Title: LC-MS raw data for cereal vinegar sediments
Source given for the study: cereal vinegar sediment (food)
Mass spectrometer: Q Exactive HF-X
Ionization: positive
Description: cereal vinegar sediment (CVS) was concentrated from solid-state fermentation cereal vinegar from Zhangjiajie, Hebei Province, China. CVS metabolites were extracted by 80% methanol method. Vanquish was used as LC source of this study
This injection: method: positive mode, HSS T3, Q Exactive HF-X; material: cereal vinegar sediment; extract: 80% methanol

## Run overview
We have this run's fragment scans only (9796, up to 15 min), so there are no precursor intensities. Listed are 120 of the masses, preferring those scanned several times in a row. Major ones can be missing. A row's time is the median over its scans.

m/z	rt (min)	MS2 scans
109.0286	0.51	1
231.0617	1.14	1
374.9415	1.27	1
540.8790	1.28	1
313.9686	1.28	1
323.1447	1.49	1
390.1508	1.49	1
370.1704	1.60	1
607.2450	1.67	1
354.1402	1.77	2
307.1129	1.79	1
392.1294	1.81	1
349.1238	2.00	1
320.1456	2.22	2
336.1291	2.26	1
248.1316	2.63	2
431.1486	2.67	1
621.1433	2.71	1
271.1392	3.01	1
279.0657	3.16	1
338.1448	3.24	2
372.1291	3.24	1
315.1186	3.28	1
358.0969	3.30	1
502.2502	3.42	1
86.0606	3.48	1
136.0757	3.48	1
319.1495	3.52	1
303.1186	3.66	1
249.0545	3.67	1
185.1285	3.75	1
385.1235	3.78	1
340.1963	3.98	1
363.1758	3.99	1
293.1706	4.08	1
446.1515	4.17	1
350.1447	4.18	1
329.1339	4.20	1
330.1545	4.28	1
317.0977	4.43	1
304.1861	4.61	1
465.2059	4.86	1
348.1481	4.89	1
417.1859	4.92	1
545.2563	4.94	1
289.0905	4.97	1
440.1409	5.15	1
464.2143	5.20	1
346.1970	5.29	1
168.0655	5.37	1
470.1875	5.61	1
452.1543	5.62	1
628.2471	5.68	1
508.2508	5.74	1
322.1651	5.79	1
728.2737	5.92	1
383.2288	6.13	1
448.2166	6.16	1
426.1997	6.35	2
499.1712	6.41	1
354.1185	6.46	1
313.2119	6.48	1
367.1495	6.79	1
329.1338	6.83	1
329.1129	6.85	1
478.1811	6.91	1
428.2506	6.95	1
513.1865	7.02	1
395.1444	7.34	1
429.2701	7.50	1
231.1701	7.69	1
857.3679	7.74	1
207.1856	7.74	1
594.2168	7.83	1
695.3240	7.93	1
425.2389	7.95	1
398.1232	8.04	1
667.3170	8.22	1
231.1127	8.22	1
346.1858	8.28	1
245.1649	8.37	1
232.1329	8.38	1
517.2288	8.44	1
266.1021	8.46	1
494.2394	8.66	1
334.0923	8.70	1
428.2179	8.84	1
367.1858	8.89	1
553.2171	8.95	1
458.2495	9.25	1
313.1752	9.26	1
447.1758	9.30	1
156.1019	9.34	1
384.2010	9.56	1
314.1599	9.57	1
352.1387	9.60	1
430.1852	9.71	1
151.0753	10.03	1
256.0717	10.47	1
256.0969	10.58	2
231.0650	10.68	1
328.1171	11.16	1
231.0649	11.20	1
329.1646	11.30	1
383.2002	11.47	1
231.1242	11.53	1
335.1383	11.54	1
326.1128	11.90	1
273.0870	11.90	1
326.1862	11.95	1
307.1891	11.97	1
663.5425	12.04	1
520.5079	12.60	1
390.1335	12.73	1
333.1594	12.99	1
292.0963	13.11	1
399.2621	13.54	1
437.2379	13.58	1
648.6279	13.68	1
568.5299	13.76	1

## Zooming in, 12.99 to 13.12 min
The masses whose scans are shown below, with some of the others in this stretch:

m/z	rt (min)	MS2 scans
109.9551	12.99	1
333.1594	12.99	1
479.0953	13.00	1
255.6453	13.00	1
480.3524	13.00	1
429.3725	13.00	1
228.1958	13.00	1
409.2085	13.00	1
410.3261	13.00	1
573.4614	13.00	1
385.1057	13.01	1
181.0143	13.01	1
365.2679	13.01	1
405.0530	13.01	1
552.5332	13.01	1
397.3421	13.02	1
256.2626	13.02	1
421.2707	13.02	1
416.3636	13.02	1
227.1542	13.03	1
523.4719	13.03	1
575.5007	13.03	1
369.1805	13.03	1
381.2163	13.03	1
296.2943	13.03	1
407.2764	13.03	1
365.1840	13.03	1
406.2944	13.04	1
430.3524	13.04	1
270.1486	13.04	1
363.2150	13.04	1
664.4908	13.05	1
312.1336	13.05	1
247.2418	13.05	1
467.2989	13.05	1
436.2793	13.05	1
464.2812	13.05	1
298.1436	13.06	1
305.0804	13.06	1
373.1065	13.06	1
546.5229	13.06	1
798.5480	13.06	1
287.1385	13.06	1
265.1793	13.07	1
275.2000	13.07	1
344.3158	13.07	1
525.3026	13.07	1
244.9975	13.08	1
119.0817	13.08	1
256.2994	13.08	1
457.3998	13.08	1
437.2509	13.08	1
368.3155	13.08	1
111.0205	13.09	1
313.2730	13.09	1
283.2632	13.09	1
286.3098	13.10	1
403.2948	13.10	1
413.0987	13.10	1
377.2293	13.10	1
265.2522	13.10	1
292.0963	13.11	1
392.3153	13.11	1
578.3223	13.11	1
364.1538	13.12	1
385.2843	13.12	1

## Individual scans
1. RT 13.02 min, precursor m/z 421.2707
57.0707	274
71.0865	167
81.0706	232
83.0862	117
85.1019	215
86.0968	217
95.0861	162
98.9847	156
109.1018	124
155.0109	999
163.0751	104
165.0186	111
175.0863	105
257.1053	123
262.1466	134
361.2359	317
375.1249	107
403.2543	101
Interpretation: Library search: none. No formula scored well. Small ions: 109.1018 C8H13+, 95.0861 C7H11+, 86.0968 C5H12N+, 85.1019 C6H13+, 83.0862 C6H11+, 81.0706 C6H9+, 71.0865 C5H11+, 57.0707 C4H9+.

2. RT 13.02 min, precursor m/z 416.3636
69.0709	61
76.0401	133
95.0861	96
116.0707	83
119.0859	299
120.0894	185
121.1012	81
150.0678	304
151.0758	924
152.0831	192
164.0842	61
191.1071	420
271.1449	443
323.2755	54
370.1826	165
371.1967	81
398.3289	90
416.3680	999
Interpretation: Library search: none. No formula scored well. Small ions: 121.1012 C9H13+, 119.0859 C9H11+, 116.0707 C5H10NO2+, 95.0861 C7H11+, 76.0401 C2H6NO2+.

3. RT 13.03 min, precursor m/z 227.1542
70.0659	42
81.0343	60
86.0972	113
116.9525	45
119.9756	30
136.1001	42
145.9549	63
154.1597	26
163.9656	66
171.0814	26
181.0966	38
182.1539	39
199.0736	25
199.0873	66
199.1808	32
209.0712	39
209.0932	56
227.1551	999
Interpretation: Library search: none. No formula scored well. Small ions: 154.1597 C10H20N+, 86.0972 C5H12N+, 70.0659 C4H8N+.

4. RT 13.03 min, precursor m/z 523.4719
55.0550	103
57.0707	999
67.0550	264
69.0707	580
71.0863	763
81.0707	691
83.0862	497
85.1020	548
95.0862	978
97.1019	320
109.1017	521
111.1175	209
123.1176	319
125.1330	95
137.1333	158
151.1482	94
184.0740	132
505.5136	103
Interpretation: Ion C33H63O4+, likely [M+H-H2O]+ of C33H64O5; structure open.
Assigned peaks:
- 151.1482 C11H19+
- 137.1333 C10H17+
- 125.1330 C9H17+
- 123.1176 C9H15+
- 111.1175 C8H15+
- 109.1017 C8H13+
- 97.1019 C7H13+
- 95.0862 C7H11+
- 85.1020 C6H13+
- 83.0862 C6H11+
- 81.0707 C6H9+
- 71.0863 C5H11+
- 69.0707 C5H9+
- 67.0550 C5H7+
- 57.0707 C4H9+
- 55.0550 C4H7+

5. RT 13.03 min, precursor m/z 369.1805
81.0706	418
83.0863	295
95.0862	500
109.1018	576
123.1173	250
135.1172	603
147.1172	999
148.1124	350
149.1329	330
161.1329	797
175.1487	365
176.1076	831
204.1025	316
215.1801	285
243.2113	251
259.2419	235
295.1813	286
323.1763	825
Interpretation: Ion formula probably C21H25N2O4+. Another ion of the same compound would help confirm this.
Assigned peaks:
- 323.1763 C20H23N2O2+
- 295.1813 C19H23N2O+
- 204.1025 C12H14NO2+
- 176.1076 C11H14NO+
- 175.1487 C13H19+
- 161.1329 C12H17+
- 149.1329 C11H17+
- 148.1124 C10H14N+
- 147.1172 C11H15+
- 135.1172 C10H15+
- 123.1173 C9H15+
- 109.1018 C8H13+
- 95.0862 C7H11+
- 83.0863 C6H11+
- 81.0706 C6H9+

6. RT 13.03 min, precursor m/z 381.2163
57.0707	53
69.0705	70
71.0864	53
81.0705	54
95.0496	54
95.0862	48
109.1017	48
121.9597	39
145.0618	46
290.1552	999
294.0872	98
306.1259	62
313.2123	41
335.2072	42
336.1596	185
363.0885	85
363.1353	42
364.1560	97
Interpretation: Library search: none. Formula candidates: C23H29N2O3+ 0.78. The first would be C23H28N2O3 as [M+H]+. Assuming C23H29N2O3+: assigned product ions: 336.1596 C21H22NO3+, 290.1552 C20H20NO+, 145.0618 C5H9N2O3+, 109.1017 C8H13+, 95.0862 C7H11+, 95.0496 C6H7O+, 81.0705 C6H9+, 71.0864 C5H11+, 69.0705 C5H9+, 57.0707 C4H9+. Precursor loses C2H7N to 336.1596, C3H9NO2 to 290.1552.

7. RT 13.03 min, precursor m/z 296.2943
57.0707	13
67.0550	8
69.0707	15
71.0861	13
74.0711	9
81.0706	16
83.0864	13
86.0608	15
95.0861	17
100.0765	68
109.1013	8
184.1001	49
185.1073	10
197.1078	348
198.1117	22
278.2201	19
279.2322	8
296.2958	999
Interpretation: Ion formula probably C19H38NO+. Another ion of the same compound would help confirm this.

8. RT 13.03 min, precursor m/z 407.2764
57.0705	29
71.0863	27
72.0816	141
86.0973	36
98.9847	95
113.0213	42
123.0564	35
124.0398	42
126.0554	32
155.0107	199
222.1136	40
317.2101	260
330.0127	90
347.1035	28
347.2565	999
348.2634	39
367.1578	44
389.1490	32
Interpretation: Ion formula probably C22H40NaO5+.
Assigned peaks:
- 347.2565 C20H36NaO3+
- 317.2101 C18H30NaO3+
- 113.0213 C3H6NaO3+

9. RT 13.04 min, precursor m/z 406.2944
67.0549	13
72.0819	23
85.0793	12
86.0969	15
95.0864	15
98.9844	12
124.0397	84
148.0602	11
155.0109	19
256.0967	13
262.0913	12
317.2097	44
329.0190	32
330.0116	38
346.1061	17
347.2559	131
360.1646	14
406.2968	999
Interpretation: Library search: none. No formula scored well. Small ions: 124.0397 C6H6NO2+, 95.0864 C7H11+, 86.0969 C5H12N+, 67.0549 C5H7+.

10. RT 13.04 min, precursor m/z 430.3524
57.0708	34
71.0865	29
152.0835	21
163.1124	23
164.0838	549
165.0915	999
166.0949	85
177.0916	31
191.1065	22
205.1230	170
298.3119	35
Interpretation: Ion formula probably C24H48NO5+. The call may need more than this one scan.
Assigned peaks:
- 205.1230 C13H17O2+
- 165.0915 C10H13O2+
- 164.0838 C10H12O2+•

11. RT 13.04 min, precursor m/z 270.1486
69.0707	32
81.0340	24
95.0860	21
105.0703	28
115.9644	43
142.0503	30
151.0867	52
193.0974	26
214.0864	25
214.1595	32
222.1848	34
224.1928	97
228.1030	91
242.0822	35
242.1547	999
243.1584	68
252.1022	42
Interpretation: Composition C17H20NO2+; not identified further.
Assigned peaks:
- 242.1547 C16H20NO+
- 228.1030 C14H14NO2+

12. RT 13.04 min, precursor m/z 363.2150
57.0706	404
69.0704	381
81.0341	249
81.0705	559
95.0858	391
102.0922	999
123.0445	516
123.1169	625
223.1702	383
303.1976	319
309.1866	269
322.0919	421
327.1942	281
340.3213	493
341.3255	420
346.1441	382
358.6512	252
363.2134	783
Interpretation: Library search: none. No formula scored well. Small ions: 123.1169 C9H15+, 123.0445 C7H7O2+, 102.0922 C5H12NO+, 95.0858 C7H11+, 81.0705 C6H9+, 81.0341 C5H5O+, 69.0704 C5H9+, 57.0706 C4H9+.

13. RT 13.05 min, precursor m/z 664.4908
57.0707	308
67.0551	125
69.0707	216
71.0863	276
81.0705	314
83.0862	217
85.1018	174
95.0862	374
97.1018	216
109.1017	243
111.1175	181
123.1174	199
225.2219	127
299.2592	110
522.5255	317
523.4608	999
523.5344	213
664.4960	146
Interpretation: Likely the lipid PE 30:0 (C35H70NO8P, [M+H]+). A better scan would help confirm this.
Assigned peaks:
- 664.4960 C35H71NO8P+ precursor
- 522.5255 C34H68NO2+
- 299.2592 C18H35O3+
- 225.2219 C15H29O+
- 123.1174 C9H15+
- 111.1175 C8H15+
- 109.1017 C8H13+
- 97.1018 C7H13+
- 95.0862 C7H11+
- 85.1018 C6H13+
- 83.0862 C6H11+
- 81.0705 C6H9+
- 71.0863 C5H11+
- 69.0707 C5H9+
- 67.0551 C5H7+
- 57.0707 C4H9+

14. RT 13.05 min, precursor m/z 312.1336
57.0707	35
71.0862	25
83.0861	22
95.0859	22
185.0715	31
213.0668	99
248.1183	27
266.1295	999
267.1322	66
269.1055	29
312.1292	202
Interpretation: Ion C17H18N3O3+, likely [M+H]+ of C17H17N3O3; structure open.
Assigned peaks:
- 266.1295 C16H16N3O+
- 213.0668 C12H9N2O2+
Chance of each structure for C17H17N3O3 [M+H]+:
- 0.31 CC(C)C(NC(=O)c1cc2c(cn1)[nH]c1ccccc12)C(=O)O
- 0.09 CC(C)C(NC(=O)c1nccc2c1[nH]c1ccccc12)C(=O)O (in silico)
- 0.60 other

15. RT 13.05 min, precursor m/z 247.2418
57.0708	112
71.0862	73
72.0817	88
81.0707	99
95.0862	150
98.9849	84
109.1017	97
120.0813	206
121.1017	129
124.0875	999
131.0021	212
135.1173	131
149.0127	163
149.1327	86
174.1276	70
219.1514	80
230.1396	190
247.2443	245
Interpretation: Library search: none. No formula scored well. Small ions: 149.1327 C11H17+, 135.1173 C10H15+, 121.1017 C9H13+, 109.1017 C8H13+, 95.0862 C7H11+, 81.0707 C6H9+, 71.0862 C5H11+.

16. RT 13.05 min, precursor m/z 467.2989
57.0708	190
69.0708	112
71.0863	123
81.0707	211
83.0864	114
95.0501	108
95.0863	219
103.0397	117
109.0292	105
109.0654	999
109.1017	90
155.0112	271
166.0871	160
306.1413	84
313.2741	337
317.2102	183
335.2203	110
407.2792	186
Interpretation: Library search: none. No formula scored well. Precursor loses C2H4O2 to 407.2792. Small ions: 109.1017 C8H13+, 109.0654 C7H9O+, 109.0292 C6H5O2+, 103.0397 C4H7O3+, 95.0863 C7H11+, 95.0501 C6H7O+, 83.0864 C6H11+, 81.0707 C6H9+, 71.0863 C5H11+, 69.0708 C5H9+, 57.0708 C4H9+.

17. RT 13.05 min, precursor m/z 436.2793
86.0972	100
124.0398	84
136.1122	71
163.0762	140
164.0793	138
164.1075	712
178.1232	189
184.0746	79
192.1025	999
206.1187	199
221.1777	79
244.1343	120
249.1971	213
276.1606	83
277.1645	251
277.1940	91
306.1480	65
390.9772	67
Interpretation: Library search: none. No formula scored well. Small ions: 164.1075 C10H14NO+, 136.1122 C9H14N+, 124.0398 C6H6NO2+, 86.0972 C5H12N+.

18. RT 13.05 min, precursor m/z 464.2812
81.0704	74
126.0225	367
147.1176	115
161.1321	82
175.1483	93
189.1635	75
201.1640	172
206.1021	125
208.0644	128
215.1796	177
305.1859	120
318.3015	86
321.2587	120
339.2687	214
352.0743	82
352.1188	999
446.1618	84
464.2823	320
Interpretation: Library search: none. No formula scored well. Small ions: 147.1176 C11H15+, 81.0704 C6H9+.

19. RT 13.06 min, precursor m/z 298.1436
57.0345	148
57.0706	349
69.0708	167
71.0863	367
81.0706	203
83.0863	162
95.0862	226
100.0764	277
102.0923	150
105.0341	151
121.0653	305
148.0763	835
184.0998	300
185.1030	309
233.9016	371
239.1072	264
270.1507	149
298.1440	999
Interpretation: Composition C18H20NO3+; not identified further.
Assigned peaks:
- 298.1440 C18H20NO3+ precursor
- 270.1507 C17H20NO2+
- 239.1072 C16H15O2+
- 148.0763 C9H10NO+
- 121.0653 C8H9O+
- 105.0341 C7H5O+
- 102.0923 C5H12NO+
- 100.0764 C5H10NO+
- 95.0862 C7H11+
- 83.0863 C6H11+
- 81.0706 C6H9+
- 71.0863 C5H11+
- 69.0708 C5H9+
- 57.0706 C4H9+
- 57.0345 C3H5O+

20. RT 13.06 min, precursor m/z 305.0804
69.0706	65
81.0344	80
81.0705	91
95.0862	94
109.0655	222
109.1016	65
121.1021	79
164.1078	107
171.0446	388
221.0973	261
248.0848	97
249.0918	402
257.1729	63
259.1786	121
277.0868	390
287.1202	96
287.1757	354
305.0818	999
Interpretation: Ion formula probably C19H13O4+.

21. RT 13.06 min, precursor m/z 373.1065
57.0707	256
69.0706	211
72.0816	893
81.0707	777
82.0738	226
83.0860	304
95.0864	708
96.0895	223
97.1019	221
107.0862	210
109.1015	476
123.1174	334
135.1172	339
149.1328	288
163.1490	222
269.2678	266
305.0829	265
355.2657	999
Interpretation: Ion formula probably C23H17O5+. A better scan would help confirm this.

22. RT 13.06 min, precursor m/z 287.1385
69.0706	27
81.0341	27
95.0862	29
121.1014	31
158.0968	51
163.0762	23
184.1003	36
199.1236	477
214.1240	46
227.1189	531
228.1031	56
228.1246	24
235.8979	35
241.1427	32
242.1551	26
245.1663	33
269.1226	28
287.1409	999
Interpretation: Ion C16H19N2O3+, likely [M+H]+ of C16H18N2O3; structure open.
Assigned peaks:
- 287.1409 C16H19N2O3+ precursor
- 228.1031 C14H14NO2+
- 227.1189 C14H15N2O+
- 214.1240 C14H16NO+
- 199.1236 C13H15N2+
- 163.0762 C10H11O2+
- 158.0968 C11H12N+
- 121.1014 C9H13+
- 95.0862 C7H11+
- 81.0341 C5H5O+
- 69.0706 C5H9+

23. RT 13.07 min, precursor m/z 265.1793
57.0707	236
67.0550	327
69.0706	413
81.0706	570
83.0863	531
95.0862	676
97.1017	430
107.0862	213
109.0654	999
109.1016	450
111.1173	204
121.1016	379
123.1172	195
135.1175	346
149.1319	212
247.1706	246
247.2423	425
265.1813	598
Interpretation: Composition C16H25O3+; not identified further.
Assigned peaks:
- 265.1813 C16H25O3+ precursor
- 247.1706 C16H23O2+
- 135.1175 C10H15+
- 123.1172 C9H15+
- 121.1016 C9H13+
- 111.1173 C8H15+
- 109.1016 C8H13+
- 109.0654 C7H9O+
- 107.0862 C8H11+
- 97.1017 C7H13+
- 95.0862 C7H11+
- 83.0863 C6H11+
- 81.0706 C6H9+
- 69.0706 C5H9+
- 67.0550 C5H7+
- 57.0707 C4H9+

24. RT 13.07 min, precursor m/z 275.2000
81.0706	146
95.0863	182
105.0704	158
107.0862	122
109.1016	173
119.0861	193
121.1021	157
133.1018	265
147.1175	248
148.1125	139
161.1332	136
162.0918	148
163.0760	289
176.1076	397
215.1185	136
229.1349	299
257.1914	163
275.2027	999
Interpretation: Composition C18H27O2+; not identified further.
Assigned peaks:
- 275.2027 C18H27O2+ precursor
- 257.1914 C18H25O+
- 163.0760 C10H11O2+
- 161.1332 C12H17+
- 147.1175 C11H15+
- 133.1018 C10H13+
- 121.1021 C9H13+
- 119.0861 C9H11+
- 109.1016 C8H13+
- 107.0862 C8H11+
- 105.0704 C8H9+
- 95.0863 C7H11+
- 81.0706 C6H9+

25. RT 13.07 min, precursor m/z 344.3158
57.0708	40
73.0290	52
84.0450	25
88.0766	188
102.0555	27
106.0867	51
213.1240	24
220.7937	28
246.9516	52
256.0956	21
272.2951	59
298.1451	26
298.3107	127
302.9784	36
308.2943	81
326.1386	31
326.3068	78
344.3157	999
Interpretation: Composition C20H42NO3+; not identified further.
Assigned peaks:
- 344.3157 C20H42NO3+ precursor
- 326.3068 C20H40NO2+
- 298.3107 C19H40NO+
- 272.2951 C17H38NO+
- 106.0867 C4H12NO2+
- 102.0555 C4H8NO2+
- 88.0766 C4H10NO+
- 84.0450 C4H6NO+
- 73.0290 C3H5O2+
- 57.0708 C4H9+

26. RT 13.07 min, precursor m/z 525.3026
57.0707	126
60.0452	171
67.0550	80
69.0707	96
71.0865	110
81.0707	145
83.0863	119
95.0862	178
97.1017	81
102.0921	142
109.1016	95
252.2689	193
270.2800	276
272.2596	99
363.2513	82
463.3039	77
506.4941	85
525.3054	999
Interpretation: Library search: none. No formula scored well. Precursor loses C6H10O5 to 363.2513. Small ions: 109.1016 C8H13+, 102.0921 C5H12NO+, 97.1017 C7H13+, 95.0862 C7H11+, 83.0863 C6H11+, 81.0707 C6H9+, 71.0865 C5H11+, 69.0707 C5H9+, 67.0550 C5H7+, 60.0452 C2H6NO+, 57.0707 C4H9+.

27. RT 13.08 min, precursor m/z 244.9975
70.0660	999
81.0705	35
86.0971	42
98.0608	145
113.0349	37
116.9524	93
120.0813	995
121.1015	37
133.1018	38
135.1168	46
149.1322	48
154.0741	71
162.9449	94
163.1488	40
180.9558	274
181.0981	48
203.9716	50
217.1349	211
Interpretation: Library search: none. No formula scored well.

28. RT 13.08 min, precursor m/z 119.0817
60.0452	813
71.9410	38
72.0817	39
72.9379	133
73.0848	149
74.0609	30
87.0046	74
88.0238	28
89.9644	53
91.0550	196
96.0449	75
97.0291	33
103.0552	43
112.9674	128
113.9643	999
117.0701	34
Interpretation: Ion formula probably C4H11N2O2+. The call may need more than this one scan. Some main peaks are unassigned, so the spectrum may be mixed.

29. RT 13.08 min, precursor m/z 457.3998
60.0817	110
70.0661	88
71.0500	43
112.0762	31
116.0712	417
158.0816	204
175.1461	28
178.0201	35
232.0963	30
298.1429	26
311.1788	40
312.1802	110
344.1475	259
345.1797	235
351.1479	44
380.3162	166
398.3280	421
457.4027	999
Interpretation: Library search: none. No formula scored well. Precursor loses C3H9N to 398.3280. Small ions: 158.0816 C7H12NO3+, 116.0712 C5H10NO2+, 112.0762 C6H10NO+, 71.0500 C4H7O+, 70.0661 C4H8N+, 60.0817 C3H10N+.

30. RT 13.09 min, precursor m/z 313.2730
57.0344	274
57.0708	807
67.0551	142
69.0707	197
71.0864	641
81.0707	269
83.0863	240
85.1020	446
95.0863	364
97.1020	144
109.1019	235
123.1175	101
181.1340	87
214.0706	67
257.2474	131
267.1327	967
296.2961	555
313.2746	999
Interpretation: Composition C19H37O3+; not identified further.
Assigned peaks:
- 313.2746 C19H37O3+ precursor
- 123.1175 C9H15+
- 109.1019 C8H13+
- 97.1020 C7H13+
- 95.0863 C7H11+
- 85.1020 C6H13+
- 83.0863 C6H11+
- 81.0707 C6H9+
- 71.0864 C5H11+
- 69.0707 C5H9+
- 67.0551 C5H7+
- 57.0708 C4H9+
- 57.0344 C3H5O+

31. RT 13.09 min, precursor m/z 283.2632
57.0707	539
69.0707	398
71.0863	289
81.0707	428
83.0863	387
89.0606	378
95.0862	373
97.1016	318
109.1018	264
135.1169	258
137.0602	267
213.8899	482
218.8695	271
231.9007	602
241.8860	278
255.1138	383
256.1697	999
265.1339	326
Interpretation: Composition C18H35O2+; not identified further.

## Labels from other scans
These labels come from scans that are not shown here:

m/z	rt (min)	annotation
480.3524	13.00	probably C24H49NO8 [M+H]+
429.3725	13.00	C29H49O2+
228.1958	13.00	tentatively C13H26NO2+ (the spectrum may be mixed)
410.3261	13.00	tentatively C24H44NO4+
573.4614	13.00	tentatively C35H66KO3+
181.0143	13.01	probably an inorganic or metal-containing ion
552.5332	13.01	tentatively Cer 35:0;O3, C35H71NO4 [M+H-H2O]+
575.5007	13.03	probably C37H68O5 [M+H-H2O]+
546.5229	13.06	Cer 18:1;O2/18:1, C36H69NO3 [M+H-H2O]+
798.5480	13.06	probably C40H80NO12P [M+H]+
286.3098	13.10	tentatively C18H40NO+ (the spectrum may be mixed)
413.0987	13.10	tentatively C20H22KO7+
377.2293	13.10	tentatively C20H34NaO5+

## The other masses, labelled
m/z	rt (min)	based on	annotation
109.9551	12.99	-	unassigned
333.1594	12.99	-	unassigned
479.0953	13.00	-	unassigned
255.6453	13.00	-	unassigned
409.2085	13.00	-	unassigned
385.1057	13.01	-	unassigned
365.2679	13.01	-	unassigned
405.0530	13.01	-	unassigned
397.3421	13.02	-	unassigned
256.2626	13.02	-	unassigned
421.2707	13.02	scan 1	unassigned
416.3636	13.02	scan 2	unassigned
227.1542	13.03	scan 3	unassigned
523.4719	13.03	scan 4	probably C33H64O5 [M+H-H2O]+
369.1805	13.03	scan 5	tentatively C21H25N2O4+
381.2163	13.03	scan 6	unassigned
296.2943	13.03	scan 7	tentatively C19H38NO+
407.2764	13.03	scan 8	tentatively C22H40NaO5+
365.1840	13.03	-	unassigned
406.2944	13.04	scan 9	unassigned
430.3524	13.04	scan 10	tentatively C24H48NO5+
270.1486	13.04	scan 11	C17H20NO2+
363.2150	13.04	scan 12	unassigned
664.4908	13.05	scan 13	likely PE 30:0, C35H70NO8P [M+H]+
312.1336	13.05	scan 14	probably C17H17N3O3 [M+H]+
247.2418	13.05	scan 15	unassigned
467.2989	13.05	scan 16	unassigned
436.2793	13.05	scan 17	unassigned
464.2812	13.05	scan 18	unassigned
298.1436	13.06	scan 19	C18H20NO3+
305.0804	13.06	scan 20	tentatively C19H13O4+
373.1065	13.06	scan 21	tentatively C23H17O5+
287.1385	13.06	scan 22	probably C16H18N2O3 [M+H]+
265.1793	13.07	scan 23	C16H25O3+
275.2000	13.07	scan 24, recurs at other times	C18H27O2+ (perhaps background, or a peak's tail)
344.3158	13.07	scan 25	C20H42NO3+
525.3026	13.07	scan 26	unassigned
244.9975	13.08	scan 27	unassigned
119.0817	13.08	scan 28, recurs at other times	tentatively C4H11N2O2+ (the spectrum may be mixed) (perhaps background, or a peak's tail)
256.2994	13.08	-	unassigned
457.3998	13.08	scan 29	unassigned
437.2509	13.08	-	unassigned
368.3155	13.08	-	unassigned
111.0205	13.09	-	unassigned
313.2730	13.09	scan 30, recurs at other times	C19H37O3+ (perhaps background, or a peak's tail)
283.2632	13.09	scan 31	probably C18H35O2+
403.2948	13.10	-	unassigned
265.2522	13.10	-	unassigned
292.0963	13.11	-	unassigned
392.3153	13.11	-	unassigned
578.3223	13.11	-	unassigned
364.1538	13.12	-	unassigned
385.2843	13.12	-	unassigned